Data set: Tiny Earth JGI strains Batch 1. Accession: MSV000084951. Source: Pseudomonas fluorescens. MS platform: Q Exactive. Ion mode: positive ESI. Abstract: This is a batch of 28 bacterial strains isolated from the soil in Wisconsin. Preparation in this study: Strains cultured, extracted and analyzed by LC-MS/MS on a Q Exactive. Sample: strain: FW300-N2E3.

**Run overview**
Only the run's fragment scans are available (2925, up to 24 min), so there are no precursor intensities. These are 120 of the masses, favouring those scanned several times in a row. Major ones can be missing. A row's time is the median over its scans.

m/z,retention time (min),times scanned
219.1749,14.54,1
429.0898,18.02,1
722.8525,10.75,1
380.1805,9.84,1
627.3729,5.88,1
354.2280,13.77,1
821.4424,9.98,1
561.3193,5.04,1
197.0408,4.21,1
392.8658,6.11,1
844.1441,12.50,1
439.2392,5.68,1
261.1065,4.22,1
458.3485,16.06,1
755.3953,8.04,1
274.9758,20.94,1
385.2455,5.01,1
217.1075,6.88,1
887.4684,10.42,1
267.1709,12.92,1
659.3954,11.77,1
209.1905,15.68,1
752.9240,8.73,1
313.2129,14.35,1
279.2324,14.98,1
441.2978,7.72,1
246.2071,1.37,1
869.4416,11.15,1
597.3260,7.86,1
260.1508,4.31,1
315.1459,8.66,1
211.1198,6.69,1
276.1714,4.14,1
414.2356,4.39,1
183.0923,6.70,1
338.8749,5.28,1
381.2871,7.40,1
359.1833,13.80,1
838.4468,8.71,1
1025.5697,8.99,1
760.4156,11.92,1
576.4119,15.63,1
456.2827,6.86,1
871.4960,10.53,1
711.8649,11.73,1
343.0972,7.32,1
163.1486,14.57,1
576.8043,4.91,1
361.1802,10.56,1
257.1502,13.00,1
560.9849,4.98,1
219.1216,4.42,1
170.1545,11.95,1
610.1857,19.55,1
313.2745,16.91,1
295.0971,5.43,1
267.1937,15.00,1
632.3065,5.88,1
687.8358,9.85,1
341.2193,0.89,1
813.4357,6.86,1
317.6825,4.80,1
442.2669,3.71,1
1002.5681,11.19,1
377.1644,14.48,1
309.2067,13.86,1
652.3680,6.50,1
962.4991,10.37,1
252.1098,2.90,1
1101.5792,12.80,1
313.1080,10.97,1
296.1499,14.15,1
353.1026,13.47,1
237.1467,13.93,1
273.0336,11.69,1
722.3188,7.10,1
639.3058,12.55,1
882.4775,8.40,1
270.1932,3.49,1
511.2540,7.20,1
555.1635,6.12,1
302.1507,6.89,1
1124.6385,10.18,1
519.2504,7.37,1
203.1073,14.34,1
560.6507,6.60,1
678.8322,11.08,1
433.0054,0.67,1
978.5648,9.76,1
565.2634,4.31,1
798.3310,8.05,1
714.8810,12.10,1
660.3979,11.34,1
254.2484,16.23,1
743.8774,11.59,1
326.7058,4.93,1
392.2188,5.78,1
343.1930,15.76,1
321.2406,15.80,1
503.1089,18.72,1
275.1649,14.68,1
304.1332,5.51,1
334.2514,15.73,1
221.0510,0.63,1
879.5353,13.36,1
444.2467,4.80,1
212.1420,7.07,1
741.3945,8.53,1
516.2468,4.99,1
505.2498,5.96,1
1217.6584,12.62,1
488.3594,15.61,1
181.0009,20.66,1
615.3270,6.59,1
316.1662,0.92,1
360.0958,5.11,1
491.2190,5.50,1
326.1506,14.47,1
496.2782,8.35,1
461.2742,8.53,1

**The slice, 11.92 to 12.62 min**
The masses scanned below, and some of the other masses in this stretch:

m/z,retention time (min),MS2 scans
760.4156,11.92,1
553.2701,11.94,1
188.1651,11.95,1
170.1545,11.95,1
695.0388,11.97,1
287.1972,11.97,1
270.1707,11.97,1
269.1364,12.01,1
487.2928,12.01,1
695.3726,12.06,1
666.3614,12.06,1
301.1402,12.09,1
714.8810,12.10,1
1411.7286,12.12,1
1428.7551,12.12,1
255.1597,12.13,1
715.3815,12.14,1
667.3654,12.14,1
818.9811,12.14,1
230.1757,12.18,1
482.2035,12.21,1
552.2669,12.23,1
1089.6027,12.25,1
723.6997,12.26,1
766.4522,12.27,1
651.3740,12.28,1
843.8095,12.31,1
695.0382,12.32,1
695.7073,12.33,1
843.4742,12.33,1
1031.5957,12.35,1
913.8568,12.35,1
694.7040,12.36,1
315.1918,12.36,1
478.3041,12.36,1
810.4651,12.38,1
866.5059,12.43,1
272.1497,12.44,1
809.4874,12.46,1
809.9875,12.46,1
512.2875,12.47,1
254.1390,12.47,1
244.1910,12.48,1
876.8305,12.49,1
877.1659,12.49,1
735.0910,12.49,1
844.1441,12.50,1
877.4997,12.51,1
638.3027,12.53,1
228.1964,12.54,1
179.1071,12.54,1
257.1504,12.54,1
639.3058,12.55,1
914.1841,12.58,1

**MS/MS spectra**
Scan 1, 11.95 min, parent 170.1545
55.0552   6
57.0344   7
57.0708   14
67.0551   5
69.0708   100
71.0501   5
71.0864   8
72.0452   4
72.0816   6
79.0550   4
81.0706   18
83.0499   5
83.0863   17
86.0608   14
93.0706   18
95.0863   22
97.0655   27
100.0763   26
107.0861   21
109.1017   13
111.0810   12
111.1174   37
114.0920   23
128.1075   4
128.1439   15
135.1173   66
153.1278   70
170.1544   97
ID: Ion formula C10H20NO+; adduct and structure open.
Peaks:
170.1544 C10H20NO+ (precursor)
153.1278 C10H17O+ (NH3 lost)
135.1173 C10H15+ (H2O + NH3 lost)
128.1439 C8H18N+ (C2H2O lost)
128.1075 C7H14NO+ (C3H6 lost)
114.0920 C6H12NO+ (C4H8 lost)
111.1174 C8H15+ (C2H5NO lost)
111.0810 C7H11O+ (C3H9N lost)
109.1017 C8H13+ (C2H7NO lost)
107.0861 C8H11+
100.0763 C5H10NO+ (C5H10 lost)
97.0655 C6H9O+ (C4H11N lost)
95.0863 C7H11+ (C3H9NO lost)
93.0706 C7H9+
86.0608 C4H8NO+ (C6H12 lost)
83.0863 C6H11+ (C4H9NO lost)
83.0499 C5H7O+ (C5H13N lost)
81.0706 C6H9+ (C4H11NO lost)
79.0550 C6H7+
72.0816 C4H10N+ (C6H10O lost)
72.0452 C3H6NO+ (C7H14 lost)
71.0864 C5H11+ (C5H9NO lost)
71.0501 C4H7O+ (C6H13N lost)
69.0708 C5H9+
67.0551 C5H7+
57.0708 C4H9+
57.0344 C3H5O+
55.0552 C4H7+

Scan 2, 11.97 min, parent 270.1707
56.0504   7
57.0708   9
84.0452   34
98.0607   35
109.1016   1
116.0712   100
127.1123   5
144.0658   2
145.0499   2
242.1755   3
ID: Ion formula C14H24NO4+; adduct and structure open. Class: Carboxylic acids and derivatives.
Peaks:
127.1123 C8H15O+
116.0712 C5H10NO2+
98.0607 C5H8NO+
84.0452 C4H6NO+
57.0708 C4H9+
56.0504 C3H6N+

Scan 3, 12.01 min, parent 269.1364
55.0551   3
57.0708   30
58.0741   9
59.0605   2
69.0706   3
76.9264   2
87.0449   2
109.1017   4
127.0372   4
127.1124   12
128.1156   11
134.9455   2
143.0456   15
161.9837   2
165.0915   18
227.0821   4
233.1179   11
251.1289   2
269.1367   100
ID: Low-mass fragments fit 127.1124 C8H15O+, 109.1017 C8H13+, 87.0449 C4H7O2+, 59.0605 C2H7N2+. No formula scored well. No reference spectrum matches.

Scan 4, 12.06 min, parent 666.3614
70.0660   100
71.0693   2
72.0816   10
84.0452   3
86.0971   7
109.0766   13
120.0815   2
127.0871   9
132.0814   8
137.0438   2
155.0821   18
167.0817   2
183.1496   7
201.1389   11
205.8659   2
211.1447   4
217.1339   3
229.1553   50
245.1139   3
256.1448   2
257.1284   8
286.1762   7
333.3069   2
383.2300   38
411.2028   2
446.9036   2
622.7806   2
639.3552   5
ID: Likely formula C34H47N7O7 ([M+H]+, ion C34H48N7O7+).
Peaks:
383.2300 C18H31N4O5+
229.1553 C11H21N2O3+
201.1389 C13H17N2+
183.1496 C10H19N2O+
155.0821 C7H11N2O2+
132.0814 C9H10N+
127.0871 C6H11N2O+
109.0766 C6H9N2+
86.0971 C5H12N+
72.0816 C4H10N+
70.0660 C4H8N+

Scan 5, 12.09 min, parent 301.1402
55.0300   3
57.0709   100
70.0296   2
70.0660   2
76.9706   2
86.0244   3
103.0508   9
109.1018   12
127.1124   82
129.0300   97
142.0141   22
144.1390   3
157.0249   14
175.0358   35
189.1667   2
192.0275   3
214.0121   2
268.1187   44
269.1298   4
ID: Tentative composition C13H21N2O6+.
Peaks:
175.0358 C5H7N2O5+
157.0249 C5H5N2O4+
142.0141 C5H4NO4+
129.0300 C4H5N2O3+
127.1124 C8H15O+
109.1018 C8H13+
103.0508 C3H7N2O2+
57.0709 C4H9+

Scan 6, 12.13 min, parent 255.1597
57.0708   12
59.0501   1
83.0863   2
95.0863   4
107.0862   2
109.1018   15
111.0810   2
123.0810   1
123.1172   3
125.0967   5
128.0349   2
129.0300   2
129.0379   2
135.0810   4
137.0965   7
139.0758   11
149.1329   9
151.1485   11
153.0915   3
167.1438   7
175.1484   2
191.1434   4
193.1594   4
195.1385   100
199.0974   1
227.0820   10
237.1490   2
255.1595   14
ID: Ion formula C14H23O4+; adduct and structure open.
Peaks:
255.1595 C14H23O4+ (precursor)
195.1385 C12H19O2+ (C2H4O2 lost)
191.1434 C13H19O+ (CH2O2 + H2O lost)
167.1438 C11H19O+ (C3H4O3 lost)
151.1485 C11H19+
149.1329 C11H17+
139.0758 C8H11O2+
137.0965 C9H13O+
135.0810 C9H11O+
125.0967 C8H13O+
109.1018 C8H13+
57.0708 C4H9+

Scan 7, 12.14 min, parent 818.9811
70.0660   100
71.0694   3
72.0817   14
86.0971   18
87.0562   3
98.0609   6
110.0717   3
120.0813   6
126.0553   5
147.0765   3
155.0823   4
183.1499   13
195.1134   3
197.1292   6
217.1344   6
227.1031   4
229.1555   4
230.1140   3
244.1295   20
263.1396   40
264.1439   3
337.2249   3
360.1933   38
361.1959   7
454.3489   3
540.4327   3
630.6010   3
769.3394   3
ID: Low-mass fragments fit 126.0553 C6H8NO2+, 120.0813 C8H10N+, 98.0609 C5H8NO+, 86.0971 C5H12N+. Commonly read as 86.0971 (leucine or isoleucine immonium), though other structures fit. No formula scored well. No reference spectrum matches.

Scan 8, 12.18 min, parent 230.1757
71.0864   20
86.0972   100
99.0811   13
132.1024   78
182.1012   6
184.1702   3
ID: Likely formula C12H23NO3 ([M+H]+, ion C12H24NO3+). Class: Carboxylic acids and derivatives.
Peaks:
132.1024 C6H14NO2+ (C6H10O lost)
99.0811 C6H11O+
86.0972 C5H12N+
71.0864 C5H11+

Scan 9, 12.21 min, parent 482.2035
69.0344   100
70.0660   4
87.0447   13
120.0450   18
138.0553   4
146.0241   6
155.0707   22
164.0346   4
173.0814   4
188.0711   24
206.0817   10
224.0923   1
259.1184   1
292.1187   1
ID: Ion formula C23H32NO10+; adduct and structure open.
Peaks:
206.0817 C11H12NO3+
188.0711 C11H10NO2+
173.0814 C8H13O4+
164.0346 C8H6NO3+
155.0707 C8H11O3+
138.0553 C7H8NO2+
120.0450 C7H6NO+
87.0447 C4H7O2+
69.0344 C4H5O+

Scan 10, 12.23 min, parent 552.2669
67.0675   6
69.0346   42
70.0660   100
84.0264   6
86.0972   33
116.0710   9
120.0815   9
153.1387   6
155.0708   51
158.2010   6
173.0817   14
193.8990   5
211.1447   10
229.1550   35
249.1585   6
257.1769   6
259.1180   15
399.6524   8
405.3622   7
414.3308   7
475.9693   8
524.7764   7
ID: Low-mass fragments fit 173.0817 C8H13O4+, 155.0708 C8H11O3+, 153.1387 C9H17N2+, 120.0815 C8H10N+, 116.0710 C5H10NO2+, 86.0972 C5H12N+. Commonly read as 86.0972 (leucine or isoleucine immonium), though other structures fit. No formula scored well. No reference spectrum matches.

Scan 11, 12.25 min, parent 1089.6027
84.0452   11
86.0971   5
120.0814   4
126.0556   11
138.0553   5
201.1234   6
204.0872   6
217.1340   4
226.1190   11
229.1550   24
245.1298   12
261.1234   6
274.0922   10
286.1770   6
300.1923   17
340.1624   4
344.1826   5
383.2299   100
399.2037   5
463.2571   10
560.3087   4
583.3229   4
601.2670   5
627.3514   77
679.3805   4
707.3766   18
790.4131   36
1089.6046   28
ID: Likely formula C55H80N10O13 ([M+H]+, ion C55H81N10O13+).
Peaks:
1089.6046 C55H81N10O13+ (precursor)
344.1826 C15H26N3O6+
300.1923 C14H26N3O4+
286.1770 C13H24N3O4+
245.1298 C14H17N2O2+
229.1550 C11H21N2O3+
226.1190 C10H16N3O3+
217.1340 C13H17N2O+
204.0872 C8H14NO5+
201.1234 C9H17N2O3+
138.0553 C7H8NO2+
126.0556 C6H8NO2+
120.0814 C8H10N+
86.0971 C5H12N+
84.0452 C4H6NO+

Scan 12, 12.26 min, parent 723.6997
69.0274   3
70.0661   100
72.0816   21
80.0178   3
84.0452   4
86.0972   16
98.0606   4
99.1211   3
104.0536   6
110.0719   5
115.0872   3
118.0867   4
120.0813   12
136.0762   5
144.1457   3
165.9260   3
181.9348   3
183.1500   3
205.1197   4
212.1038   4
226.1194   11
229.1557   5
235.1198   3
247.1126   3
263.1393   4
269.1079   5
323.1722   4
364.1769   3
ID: Low-mass fragments fit 120.0813 C8H10N+, 110.0719 C5H8N3+, 86.0972 C5H12N+. Commonly read as 86.0972 (leucine or isoleucine immonium), though other structures fit. No formula scored well. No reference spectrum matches.

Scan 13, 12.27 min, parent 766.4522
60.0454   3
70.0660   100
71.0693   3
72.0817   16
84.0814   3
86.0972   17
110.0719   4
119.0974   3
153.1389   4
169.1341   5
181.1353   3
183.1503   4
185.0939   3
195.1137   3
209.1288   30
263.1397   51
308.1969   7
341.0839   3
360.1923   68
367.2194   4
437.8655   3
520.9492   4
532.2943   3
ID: Likely formula C40H59N7O8 ([M+H]+, ion C40H60N7O8+).
Peaks:
360.1923 C19H26N3O4+
263.1397 C14H19N2O3+
209.1288 C11H17N2O2+
183.1503 C10H19N2O+
169.1341 C9H17N2O+
153.1389 C9H17N2+
110.0719 C5H8N3+
86.0972 C5H12N+
72.0817 C4H10N+
70.0660 C4H8N+

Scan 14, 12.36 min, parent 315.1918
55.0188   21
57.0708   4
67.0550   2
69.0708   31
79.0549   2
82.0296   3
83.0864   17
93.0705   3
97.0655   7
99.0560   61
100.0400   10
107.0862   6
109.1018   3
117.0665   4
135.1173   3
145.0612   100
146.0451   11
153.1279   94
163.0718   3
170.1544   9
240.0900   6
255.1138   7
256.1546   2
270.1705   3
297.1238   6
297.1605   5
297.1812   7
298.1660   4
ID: Level 4: C15H26N2O5 | [M+H]+.
Peaks:
297.1812 C15H25N2O4+ (H2O lost)
170.1544 C10H20NO+
153.1279 C10H17O+
146.0451 C5H8NO4+
145.0612 C5H9N2O3+
107.0862 C8H11+
100.0400 C4H6NO2+
99.0560 C4H7N2O+
97.0655 C6H9O+
83.0864 C6H11+
69.0708 C5H9+
55.0188 C3H3O+

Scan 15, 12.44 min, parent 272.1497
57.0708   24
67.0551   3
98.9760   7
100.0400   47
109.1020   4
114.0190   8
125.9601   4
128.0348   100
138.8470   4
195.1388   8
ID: Tentative composition C13H22NO5+.
Structure candidates for C13H21NO5 [M+H]+, most likely first:
heptyl 3-(2,5-dioxo-1,3-oxazolidin-4-yl)propanoate, CCCCCCCOC(=O)CCC1NC(=O)OC1=O (0.21)
other (0.79)
Peaks:
195.1388 C12H19O2+ (CH3NO3 lost)
128.0348 C5H6NO3+
114.0190 C4H4NO3+
100.0400 C4H6NO2+
57.0708 C4H9+

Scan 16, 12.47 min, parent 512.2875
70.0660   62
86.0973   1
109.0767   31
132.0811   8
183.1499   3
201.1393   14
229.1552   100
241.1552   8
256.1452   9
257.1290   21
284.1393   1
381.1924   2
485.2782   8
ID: Likely formula C27H37N5O5 ([M+H]+, ion C27H38N5O5+).
Peaks:
485.2782 C26H37N4O5+ (HCN lost)
257.1290 C15H17N2O2+
256.1452 C15H18N3O+
241.1552 C12H21N2O3+
229.1552 C11H21N2O3+
201.1393 C13H17N2+
132.0811 C9H10N+
109.0767 C6H9N2+
70.0660 C4H8N+

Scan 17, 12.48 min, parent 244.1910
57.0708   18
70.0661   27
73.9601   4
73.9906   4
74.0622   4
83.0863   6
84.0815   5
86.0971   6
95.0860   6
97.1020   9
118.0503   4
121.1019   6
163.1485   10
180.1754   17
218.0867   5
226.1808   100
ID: Likely formula C13H25NO3 ([M+H]+, ion C13H26NO3+). Class: Carboxylic acids and derivatives.
Structure candidates for C13H25NO3 [M+H]+, most likely first:
CCCCCC=CCCCNC(CO)C(=O)O (0.27)
N-Undecanoylglycine, CCCCCCCCCCC(=O)NCC(=O)O (0.07)
other (0.66)
Peaks:
226.1808 C13H24NO2+ (H2O lost)
180.1754 C12H22N+ (CH2O2 + H2O lost)
163.1485 C12H19+
121.1019 C9H13+
118.0503 C4H8NO3+
97.1020 C7H13+
95.0860 C7H11+
86.0971 C5H12N+
84.0815 C5H10N+
83.0863 C6H11+
70.0661 C4H8N+
57.0708 C4H9+

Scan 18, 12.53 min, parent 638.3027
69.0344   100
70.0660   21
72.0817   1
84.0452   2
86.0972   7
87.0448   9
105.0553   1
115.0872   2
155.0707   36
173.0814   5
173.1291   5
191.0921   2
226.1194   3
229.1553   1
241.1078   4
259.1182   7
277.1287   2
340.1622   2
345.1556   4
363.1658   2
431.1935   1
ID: Ion formula C28H48NO15+; adduct and structure open. Class: Carboxylic acids and derivatives. This ion alone may not settle the call.
Peaks:
259.1182 C12H19O6+
241.1078 C12H17O5+
173.0814 C8H13O4+
155.0707 C8H11O3+
87.0448 C4H7O2+
69.0344 C4H5O+

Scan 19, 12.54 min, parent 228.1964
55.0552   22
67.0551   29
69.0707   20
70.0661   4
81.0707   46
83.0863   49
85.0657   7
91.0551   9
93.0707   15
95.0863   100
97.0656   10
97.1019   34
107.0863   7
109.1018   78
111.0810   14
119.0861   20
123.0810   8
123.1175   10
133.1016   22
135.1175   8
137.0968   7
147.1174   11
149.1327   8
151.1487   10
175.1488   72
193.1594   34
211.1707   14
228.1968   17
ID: Ion formula C13H26NO2+; adduct and structure open. Class: Fatty Acyls.
Peaks:
228.1968 C13H26NO2+ (precursor)
211.1707 C13H23O2+ (NH3 lost)
193.1594 C13H21O+ (H2O + NH3 lost)
175.1488 C13H19+ (2 H2O + NH3 lost)
151.1487 C11H19+ (C2H7NO2 lost)
149.1327 C11H17+
147.1174 C11H15+
135.1175 C10H15+
133.1016 C10H13+
123.1175 C9H15+
123.0810 C8H11O+
119.0861 C9H11+
111.0810 C7H11O+
109.1018 C8H13+
107.0863 C8H11+
97.1019 C7H13+
97.0656 C6H9O+
95.0863 C7H11+
93.0707 C7H9+
91.0551 C7H7+
85.0657 C5H9O+
83.0863 C6H11+
81.0707 C6H9+
70.0661 C4H8N+
69.0707 C5H9+
67.0551 C5H7+
55.0552 C4H7+

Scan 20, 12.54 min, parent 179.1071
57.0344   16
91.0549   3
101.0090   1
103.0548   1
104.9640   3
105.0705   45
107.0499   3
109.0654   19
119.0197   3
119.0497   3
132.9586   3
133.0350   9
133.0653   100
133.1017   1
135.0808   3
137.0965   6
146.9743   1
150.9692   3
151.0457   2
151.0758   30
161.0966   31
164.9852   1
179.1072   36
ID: Likely formula C11H14O2 ([M+H]+, ion C11H15O2+).
Peaks:
179.1072 C11H15O2+ (precursor)
161.0966 C11H13O+ (H2O lost)
151.0758 C9H11O2+ (C2H4 lost)
137.0965 C9H13O+ (C2H2O lost)
133.0653 C9H9O+ (C2H6O lost)
109.0654 C7H9O+ (C4H6O lost)
105.0705 C8H9+ (C3H6O2 lost)
57.0344 C3H5O+

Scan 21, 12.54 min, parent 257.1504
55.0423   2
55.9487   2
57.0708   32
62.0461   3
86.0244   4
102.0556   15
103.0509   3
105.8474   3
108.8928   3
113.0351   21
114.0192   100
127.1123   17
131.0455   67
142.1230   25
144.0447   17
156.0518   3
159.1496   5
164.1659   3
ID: Low-mass fragments fit 142.1230 C8H16NO+, 127.1123 C8H15O+, 114.0192 C4H4NO3+, 113.0351 C4H5N2O2+, 102.0556 C4H8NO2+. No formula scored well. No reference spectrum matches.

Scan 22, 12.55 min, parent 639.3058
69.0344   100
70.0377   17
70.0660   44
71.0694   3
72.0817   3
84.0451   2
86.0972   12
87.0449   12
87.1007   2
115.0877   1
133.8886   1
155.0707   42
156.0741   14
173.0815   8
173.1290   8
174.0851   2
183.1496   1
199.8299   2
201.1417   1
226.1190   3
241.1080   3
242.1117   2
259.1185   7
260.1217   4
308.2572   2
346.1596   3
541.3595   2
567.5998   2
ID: Low-mass fragments fit 173.1290 C8H17N2O2+, 173.0815 C8H13O4+, 155.0707 C8H11O3+, 87.0449 C4H7O2+, 86.0972 C5H12N+. No formula scored well. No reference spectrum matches.

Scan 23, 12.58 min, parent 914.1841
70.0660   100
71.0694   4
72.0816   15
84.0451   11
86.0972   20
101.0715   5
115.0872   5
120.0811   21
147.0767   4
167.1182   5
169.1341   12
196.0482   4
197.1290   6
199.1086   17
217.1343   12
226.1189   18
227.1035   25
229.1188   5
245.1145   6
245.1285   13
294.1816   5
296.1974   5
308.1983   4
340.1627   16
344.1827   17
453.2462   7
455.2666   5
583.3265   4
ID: Low-mass fragments fit 169.1341 C9H17N2O+, 167.1182 C9H15N2O+, 120.0811 C8H10N+, 101.0715 C4H9N2O+, 86.0972 C5H12N+, 84.0451 C4H6NO+. Commonly read as 120.0811 (phenylalanine immonium), 86.0972 (leucine or isoleucine immonium), though other structures fit. No formula scored well. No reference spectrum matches.

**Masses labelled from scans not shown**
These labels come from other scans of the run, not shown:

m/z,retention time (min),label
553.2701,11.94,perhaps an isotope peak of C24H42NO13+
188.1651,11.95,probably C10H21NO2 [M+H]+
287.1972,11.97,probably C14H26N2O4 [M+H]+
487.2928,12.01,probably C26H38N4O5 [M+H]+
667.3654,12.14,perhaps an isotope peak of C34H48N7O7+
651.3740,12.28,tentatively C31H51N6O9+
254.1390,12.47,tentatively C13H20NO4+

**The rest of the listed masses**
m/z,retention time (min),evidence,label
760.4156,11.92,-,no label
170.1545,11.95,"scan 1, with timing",probably [M+H-H2O]+ of the molecule that gives 188.1651 (C10H21NO2)
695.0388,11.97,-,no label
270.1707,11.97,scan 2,C14H24NO4+
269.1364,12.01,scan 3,no label
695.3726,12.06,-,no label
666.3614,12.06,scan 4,probably C34H47N7O7 [M+H]+
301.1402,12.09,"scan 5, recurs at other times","tentatively C13H21N2O6+ (perhaps background, or a peak's tail)"
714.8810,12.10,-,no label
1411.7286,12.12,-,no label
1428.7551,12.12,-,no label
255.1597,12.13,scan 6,C14H23O4+
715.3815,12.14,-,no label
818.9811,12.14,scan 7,no label
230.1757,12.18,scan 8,probably C12H23NO3 [M+H]+
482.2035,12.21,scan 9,C23H32NO10+
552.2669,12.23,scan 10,no label
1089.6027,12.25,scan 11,probably C55H80N10O13 [M+H]+
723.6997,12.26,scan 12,no label
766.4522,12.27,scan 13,probably C40H59N7O8 [M+H]+
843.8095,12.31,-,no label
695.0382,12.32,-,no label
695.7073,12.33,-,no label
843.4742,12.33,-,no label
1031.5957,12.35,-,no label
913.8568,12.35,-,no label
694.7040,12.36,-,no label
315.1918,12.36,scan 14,probably C15H26N2O5 [M+H]+
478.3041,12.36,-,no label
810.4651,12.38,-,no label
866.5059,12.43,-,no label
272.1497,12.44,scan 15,tentatively C13H22NO5+
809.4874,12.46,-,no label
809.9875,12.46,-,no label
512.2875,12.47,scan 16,probably C27H37N5O5 [M+H]+
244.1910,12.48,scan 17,probably C13H25NO3 [M+H]+
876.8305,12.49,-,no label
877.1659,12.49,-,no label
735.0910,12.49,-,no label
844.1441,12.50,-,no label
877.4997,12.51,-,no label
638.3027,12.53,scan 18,probably C28H48NO15+
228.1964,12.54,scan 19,C13H26NO2+
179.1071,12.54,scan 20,probably C11H14O2 [M+H]+
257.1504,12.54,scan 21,no label
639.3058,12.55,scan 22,no label
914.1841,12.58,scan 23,no label

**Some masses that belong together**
- At 11.95 min, 2 masses probably come from one molecule, C10H21NO2: 188.1651 [M+H]+ and 170.1545 [M+H-H2O]+.